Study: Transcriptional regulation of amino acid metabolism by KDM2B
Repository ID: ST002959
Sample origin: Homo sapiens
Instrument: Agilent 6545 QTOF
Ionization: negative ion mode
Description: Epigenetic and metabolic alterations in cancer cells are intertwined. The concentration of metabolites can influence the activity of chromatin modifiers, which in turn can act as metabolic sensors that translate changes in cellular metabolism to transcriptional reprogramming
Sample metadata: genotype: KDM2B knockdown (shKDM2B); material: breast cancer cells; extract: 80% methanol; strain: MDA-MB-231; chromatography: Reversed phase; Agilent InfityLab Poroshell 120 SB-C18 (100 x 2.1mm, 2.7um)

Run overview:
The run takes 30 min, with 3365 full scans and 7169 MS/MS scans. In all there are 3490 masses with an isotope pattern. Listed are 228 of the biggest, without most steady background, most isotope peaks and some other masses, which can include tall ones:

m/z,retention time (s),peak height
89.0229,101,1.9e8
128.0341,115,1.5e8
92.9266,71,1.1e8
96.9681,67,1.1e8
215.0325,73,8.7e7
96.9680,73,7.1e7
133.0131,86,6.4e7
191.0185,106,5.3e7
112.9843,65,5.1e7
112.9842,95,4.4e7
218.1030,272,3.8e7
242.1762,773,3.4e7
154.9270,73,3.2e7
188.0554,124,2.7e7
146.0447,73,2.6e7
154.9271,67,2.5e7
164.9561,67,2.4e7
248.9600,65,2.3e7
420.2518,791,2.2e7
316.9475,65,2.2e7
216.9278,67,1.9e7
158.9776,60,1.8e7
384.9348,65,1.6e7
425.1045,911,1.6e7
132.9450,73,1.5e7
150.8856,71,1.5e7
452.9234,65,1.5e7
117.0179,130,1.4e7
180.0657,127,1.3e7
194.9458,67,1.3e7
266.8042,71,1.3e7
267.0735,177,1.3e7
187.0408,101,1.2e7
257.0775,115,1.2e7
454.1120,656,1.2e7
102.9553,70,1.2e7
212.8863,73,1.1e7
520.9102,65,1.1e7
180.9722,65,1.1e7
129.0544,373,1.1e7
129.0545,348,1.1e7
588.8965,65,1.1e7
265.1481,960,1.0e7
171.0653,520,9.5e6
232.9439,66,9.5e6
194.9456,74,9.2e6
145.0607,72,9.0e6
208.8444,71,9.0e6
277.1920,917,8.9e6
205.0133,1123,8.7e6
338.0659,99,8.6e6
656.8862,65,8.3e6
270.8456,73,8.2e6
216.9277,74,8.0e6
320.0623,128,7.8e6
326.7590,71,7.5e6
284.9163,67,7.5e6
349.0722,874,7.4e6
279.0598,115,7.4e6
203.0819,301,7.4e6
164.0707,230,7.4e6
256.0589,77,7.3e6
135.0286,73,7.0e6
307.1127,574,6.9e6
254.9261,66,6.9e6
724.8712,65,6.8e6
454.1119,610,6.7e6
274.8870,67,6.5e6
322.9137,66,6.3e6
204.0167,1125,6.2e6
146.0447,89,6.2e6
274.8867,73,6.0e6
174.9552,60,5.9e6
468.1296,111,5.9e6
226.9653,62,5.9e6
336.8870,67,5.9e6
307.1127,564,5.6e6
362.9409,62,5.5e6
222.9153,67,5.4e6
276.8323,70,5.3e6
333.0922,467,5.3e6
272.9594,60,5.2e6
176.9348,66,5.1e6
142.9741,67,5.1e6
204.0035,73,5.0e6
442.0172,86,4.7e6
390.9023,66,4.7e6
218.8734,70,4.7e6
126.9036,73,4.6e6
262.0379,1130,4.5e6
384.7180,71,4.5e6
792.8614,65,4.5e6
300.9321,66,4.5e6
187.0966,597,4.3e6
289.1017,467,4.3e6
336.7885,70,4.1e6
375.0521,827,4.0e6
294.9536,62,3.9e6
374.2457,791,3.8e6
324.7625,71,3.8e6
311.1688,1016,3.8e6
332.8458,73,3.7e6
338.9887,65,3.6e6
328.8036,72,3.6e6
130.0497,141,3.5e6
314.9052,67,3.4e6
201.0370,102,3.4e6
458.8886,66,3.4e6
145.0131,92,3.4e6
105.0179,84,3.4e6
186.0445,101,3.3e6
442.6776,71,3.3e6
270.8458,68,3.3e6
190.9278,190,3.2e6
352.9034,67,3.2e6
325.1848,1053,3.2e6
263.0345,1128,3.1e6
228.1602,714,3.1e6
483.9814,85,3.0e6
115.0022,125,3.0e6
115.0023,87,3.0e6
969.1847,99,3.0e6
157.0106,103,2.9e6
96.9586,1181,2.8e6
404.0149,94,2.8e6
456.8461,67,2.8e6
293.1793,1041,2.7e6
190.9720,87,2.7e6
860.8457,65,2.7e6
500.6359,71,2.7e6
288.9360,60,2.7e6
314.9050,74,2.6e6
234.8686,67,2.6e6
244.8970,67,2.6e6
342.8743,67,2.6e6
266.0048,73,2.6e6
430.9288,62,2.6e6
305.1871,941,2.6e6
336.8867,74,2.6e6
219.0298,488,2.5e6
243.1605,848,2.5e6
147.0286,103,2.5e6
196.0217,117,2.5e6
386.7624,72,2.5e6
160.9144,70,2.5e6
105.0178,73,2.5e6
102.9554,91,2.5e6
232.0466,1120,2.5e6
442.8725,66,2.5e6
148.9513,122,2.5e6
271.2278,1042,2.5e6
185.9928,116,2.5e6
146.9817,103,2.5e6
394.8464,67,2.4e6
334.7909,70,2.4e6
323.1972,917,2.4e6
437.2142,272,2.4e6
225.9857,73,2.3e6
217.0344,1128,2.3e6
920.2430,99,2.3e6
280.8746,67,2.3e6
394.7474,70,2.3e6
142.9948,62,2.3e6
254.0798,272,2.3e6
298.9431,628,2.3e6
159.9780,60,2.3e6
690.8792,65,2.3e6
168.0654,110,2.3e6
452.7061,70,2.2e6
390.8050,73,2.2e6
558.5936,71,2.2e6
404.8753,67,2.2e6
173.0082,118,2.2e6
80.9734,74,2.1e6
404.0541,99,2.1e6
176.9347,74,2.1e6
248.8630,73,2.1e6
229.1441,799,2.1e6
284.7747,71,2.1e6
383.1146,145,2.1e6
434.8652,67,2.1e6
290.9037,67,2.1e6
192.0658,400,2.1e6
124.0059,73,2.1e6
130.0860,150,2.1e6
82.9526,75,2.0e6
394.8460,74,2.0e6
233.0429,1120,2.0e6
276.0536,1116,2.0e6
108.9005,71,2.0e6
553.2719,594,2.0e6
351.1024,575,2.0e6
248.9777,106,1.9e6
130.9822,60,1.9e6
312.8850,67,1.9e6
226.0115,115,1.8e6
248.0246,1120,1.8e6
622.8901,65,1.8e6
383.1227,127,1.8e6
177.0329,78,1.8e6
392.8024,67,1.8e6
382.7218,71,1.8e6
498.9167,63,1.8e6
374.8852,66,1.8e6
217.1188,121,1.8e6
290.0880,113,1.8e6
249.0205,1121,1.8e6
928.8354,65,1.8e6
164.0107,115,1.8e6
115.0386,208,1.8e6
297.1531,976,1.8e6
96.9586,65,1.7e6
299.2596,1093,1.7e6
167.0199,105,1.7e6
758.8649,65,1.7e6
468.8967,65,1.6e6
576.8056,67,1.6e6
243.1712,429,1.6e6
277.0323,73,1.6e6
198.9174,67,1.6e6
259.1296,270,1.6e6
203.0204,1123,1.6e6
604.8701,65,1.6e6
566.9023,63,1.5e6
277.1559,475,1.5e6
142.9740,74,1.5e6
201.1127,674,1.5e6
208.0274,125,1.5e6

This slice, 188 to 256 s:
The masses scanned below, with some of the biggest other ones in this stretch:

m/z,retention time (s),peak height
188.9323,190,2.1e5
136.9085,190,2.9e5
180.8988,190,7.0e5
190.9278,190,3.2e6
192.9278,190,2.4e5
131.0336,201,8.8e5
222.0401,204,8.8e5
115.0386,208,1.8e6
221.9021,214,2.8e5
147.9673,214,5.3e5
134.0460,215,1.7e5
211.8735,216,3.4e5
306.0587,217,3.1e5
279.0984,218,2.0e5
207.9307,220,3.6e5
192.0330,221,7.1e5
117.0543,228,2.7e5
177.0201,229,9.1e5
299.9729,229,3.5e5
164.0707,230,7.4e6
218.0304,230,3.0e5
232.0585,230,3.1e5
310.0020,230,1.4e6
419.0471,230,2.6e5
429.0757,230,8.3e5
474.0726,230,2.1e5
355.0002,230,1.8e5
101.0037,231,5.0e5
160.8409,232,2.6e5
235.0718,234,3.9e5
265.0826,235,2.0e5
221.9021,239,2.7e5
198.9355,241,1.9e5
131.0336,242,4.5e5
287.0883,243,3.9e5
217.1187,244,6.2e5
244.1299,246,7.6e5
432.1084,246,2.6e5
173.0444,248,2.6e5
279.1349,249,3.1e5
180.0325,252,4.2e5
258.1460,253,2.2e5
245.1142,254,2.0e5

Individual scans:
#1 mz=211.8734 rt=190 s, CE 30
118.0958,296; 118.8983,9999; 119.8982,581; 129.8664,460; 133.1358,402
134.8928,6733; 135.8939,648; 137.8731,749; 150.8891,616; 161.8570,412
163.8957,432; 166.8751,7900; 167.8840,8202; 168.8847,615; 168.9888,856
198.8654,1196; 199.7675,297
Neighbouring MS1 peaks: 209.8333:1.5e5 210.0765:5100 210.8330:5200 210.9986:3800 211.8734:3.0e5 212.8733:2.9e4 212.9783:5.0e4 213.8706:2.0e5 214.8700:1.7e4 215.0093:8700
Likely inorganic or metal-containing ion.

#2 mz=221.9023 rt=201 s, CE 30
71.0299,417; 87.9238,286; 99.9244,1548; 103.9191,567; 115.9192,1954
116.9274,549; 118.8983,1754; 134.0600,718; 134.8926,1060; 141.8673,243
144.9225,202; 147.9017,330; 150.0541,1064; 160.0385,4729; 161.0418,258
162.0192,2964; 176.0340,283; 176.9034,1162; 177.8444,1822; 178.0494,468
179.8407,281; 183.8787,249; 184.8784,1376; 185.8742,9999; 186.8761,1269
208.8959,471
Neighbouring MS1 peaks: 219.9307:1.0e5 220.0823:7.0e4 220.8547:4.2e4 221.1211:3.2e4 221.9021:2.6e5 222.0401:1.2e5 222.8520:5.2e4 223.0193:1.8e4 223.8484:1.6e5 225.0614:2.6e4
Likely inorganic or metal-containing ion.

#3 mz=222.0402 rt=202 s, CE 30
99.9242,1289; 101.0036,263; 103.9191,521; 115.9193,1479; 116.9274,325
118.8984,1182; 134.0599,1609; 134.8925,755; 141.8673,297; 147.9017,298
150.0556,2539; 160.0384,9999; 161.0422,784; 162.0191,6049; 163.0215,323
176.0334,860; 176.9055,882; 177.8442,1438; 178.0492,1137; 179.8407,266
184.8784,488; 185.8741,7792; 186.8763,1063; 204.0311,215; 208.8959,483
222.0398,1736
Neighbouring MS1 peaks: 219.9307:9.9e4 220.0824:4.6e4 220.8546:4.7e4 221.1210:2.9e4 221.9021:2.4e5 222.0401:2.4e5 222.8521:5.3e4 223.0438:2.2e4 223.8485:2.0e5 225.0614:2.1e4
Composition C10H8NO5-; not identified further.
Peak formulas, by exact mass: 134.0599: C8H8NO- loss of C2O4; 150.0556: C8H8NO2- loss of C2O3; 160.0384: C9H6NO2- loss of CH2O3; 176.0334: C9H6NO3- loss of CH2O2; 178.0492: C9H8NO3- loss of CO2; 222.0398: C10H8NO5- (precursor)

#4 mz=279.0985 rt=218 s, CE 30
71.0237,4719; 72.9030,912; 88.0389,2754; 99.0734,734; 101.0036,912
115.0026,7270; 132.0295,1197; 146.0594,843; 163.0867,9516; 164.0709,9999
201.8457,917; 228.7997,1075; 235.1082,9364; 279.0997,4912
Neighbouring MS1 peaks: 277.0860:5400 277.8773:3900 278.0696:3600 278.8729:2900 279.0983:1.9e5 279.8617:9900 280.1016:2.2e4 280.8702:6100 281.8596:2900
Composition C13H15N2O5-; not identified further. Likely class: Carboxylic acids and derivatives.
Peak formulas, by exact mass: 71.0237: C2H3N2O-; 88.0389: C3H6NO2- loss of C10H9NO3; 115.0026: C4H3O4- loss of C9H12N2O; 132.0295: C4H6NO4- loss of C9H9NO; 146.0594: C9H8NO- loss of C4H7NO4; 163.0867: C9H11N2O- loss of C4H4O4; 164.0709: C9H10NO2- loss of C4H5NO3

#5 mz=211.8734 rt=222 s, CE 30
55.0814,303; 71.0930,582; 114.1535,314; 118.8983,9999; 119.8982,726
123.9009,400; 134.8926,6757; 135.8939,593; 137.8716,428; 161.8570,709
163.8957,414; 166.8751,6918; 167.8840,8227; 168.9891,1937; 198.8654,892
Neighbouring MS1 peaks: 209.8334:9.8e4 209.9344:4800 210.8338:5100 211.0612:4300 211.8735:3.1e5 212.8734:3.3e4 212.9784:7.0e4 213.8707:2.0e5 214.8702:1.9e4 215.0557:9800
Likely inorganic or metal-containing ion.

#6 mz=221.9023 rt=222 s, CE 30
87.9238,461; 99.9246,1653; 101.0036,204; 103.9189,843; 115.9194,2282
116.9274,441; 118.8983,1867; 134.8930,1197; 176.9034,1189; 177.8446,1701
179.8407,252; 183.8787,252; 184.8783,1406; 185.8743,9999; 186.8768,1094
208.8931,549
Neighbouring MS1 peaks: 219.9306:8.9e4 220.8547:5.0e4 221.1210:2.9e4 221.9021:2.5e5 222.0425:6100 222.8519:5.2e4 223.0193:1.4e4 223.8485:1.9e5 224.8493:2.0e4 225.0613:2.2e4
Likely inorganic or metal-containing ion.

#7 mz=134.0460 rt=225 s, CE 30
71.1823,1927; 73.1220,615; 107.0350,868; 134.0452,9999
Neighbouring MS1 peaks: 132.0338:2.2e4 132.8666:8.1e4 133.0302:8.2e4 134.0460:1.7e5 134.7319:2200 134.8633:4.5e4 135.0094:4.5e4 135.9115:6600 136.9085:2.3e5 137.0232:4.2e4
Ion formula probably C4H8NO4-. This scan alone may not settle the call.

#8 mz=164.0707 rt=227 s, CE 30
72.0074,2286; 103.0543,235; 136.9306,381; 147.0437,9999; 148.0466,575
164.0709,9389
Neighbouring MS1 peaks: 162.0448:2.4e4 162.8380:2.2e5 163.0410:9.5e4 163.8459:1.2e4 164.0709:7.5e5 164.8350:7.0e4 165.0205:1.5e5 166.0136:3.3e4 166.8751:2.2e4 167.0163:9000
Neutral formula C9H11NO2 ([M-H]-); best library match Phenylalanine, SMILES NC(Cc1ccccc1)C(=O)O. Compound class: Carboxylic acids and derivatives.
Peak formulas, by exact mass: 147.0437: C9H7O2- loss of NH3; 164.0709: C9H10NO2- (precursor)

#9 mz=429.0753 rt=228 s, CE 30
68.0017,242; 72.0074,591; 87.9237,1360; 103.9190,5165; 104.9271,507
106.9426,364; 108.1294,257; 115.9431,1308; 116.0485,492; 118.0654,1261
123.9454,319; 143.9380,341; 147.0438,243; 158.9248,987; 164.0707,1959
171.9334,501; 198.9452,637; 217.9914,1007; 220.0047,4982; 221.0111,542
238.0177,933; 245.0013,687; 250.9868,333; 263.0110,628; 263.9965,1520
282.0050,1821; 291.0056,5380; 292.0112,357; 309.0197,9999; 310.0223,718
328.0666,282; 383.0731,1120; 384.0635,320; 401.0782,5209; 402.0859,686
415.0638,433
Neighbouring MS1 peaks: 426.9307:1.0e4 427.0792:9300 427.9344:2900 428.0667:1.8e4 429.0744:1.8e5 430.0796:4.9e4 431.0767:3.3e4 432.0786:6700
Precursor loses CO to 401.0782.

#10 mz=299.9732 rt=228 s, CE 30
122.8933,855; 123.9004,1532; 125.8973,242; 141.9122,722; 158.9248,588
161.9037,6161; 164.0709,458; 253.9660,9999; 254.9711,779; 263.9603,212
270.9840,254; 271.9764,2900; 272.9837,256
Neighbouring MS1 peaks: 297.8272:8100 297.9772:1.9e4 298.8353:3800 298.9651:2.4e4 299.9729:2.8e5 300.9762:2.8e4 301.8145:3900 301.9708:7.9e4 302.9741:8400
Likely inorganic or metal-containing ion.

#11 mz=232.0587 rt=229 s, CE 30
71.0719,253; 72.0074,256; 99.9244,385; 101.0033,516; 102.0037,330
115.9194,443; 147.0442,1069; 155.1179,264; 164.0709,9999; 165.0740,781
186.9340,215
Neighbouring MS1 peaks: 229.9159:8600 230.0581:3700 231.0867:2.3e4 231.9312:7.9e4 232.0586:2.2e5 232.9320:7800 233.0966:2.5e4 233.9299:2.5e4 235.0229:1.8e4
Appears at about the same time as scan 8, and the two masses fit one molecule, C9H11NO2, as [M-H]- there and [M-H+HCOONa]- here. Tentatively Phenylalanine, NC(Cc1ccccc1)C(=O)O (C9H11NO2, [M-H+HCOONa]-). This ion alone may not settle the call.
Peak formulas, by exact mass: 147.0442: C9H7O2- loss of CH4NNaO2; 164.0709: C9H10NO2- loss of CHNaO2

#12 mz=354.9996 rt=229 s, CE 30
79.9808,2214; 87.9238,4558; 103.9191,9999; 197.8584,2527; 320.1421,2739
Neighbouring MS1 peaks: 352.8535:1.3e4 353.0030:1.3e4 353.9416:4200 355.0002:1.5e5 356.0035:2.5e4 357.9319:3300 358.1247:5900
Likely inorganic or metal-containing ion.

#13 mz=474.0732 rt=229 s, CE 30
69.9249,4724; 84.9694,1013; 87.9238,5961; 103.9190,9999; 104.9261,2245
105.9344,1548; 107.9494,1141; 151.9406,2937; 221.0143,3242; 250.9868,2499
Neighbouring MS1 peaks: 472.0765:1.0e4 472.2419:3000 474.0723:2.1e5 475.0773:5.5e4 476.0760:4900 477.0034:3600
Likely inorganic or metal-containing ion.

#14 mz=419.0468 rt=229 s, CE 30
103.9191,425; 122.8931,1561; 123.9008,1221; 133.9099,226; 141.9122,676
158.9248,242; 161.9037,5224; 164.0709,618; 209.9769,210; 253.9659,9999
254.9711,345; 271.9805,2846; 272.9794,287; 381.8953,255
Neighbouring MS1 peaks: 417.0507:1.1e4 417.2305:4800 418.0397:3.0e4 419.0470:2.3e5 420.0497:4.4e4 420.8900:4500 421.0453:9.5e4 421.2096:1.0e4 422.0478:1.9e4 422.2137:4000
Likely inorganic or metal-containing ion.

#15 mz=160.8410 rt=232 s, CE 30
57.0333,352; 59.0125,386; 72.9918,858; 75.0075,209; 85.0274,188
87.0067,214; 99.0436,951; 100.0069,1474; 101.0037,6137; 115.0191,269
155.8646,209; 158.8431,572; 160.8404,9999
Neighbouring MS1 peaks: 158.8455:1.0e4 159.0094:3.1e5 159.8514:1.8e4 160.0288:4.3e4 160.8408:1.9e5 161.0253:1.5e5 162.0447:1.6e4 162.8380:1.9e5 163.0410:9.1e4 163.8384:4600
No confident match or formula.

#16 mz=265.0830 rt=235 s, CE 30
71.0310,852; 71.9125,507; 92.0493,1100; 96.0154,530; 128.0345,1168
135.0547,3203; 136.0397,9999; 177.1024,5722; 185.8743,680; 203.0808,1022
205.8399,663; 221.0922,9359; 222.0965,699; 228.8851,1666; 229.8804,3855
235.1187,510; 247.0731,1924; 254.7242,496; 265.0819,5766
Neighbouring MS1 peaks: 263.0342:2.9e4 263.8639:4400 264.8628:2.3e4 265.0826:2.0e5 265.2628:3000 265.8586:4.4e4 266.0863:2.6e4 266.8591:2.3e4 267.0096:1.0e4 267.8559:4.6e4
Likely Aminobenzoyl-glutamate, Nc1ccc(C(=O)NC(CCC(=O)O)C(=O)O)cc1 (C12H14N2O5, [M-H]-). Likely class: Carboxylic acids and derivatives.
Peak formulas, by exact mass: 92.0493: C6H6N- (piece *c1ccc(N)cc1); 128.0345: C5H6NO3- loss of C7H7NO2; 135.0547: C7H7N2O- (piece *NC(=O)c1ccc(N)cc1); 136.0397: C7H6NO2- loss of C5H7NO3; 177.1024: C10H13N2O- loss of C2O4; 203.0808: C11H11N2O2- loss of CH2O3; 221.0922: C11H13N2O3- loss of CO2; 265.0819: C12H13N2O5- (precursor)
Candidates for C12H14N2O5 [M-H]-, with the chance of each: Aminobenzoyl-glutamate, Nc1ccc(C(=O)NC(CCC(=O)O)C(=O)O)cc1 (0.89); 2-[(3-aminobenzoyl)amino]pentanedioic acid, Nc1cccc(C(=O)NC(CCC(=O)O)C(=O)O)c1 (0.05); other (0.06)

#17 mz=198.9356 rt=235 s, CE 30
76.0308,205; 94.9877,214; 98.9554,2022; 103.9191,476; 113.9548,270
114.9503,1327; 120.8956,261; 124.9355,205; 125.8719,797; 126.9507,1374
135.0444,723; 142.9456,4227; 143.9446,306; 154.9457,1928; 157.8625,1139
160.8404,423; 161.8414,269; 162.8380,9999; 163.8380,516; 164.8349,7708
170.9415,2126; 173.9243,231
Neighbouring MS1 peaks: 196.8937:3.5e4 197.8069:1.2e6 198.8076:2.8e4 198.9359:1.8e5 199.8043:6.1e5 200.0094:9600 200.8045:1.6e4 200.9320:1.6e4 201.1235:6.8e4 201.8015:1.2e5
Likely inorganic or metal-containing ion.

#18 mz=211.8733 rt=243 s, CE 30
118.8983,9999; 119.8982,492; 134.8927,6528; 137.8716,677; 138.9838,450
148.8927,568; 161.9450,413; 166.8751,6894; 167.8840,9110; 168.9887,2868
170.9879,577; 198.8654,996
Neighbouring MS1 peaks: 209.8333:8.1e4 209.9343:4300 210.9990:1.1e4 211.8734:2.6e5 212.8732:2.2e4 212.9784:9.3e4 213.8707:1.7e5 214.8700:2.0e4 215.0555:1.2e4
Likely inorganic or metal-containing ion.

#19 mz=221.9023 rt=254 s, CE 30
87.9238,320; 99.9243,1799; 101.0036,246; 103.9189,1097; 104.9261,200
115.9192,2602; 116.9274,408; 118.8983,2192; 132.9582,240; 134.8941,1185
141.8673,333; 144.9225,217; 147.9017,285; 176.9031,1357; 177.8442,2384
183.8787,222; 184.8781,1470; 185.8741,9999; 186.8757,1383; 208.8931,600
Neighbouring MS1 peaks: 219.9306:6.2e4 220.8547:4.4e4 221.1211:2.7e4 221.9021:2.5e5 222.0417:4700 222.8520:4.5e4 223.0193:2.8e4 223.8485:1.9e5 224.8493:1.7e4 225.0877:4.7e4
Likely inorganic or metal-containing ion.

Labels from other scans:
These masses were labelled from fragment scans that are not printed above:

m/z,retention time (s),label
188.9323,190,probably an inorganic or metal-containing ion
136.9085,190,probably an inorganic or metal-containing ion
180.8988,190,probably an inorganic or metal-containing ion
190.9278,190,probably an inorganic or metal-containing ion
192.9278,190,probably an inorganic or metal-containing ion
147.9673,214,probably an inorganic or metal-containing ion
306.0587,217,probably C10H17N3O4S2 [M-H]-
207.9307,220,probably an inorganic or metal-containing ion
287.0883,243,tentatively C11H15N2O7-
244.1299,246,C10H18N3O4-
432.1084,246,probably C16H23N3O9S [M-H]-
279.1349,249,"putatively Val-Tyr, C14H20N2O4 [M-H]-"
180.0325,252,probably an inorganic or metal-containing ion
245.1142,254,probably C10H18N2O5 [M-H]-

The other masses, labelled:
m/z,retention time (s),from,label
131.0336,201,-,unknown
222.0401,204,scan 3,C10H8NO5-
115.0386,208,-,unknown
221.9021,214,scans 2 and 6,probably an inorganic or metal-containing ion
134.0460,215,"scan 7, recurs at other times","tentatively C4H8NO4- (perhaps background, or a peak's tail)"
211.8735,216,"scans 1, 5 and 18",probably an inorganic or metal-containing ion
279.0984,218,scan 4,C13H15N2O5-
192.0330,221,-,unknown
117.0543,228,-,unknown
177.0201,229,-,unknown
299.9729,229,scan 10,probably an inorganic or metal-containing ion
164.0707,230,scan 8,"putatively Phenylalanine, C9H11NO2 [M-H]-"
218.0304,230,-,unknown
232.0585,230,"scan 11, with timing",probably [M-H+HCOONa]- of the molecule that gives 164.0707 (putatively Phenylalanine)
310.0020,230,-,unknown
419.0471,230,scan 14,probably an inorganic or metal-containing ion
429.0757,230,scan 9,unknown
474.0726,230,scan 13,probably an inorganic or metal-containing ion
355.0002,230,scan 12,probably an inorganic or metal-containing ion
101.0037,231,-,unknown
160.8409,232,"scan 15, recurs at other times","unknown (perhaps background, or a peak's tail)"
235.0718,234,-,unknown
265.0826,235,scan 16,"likely Aminobenzoyl-glutamate, C12H14N2O5 [M-H]-"
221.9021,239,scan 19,probably an inorganic or metal-containing ion
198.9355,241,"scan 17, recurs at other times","probably an inorganic or metal-containing ion (perhaps background, or a peak's tail)"
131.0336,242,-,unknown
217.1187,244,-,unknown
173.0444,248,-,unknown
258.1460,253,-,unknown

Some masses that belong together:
- At 230 s, 2 masses probably come from one molecule, putatively Phenylalanine (C9H11NO2): 164.0707 [M-H]- and 232.0585 [M-H+HCOONa]-.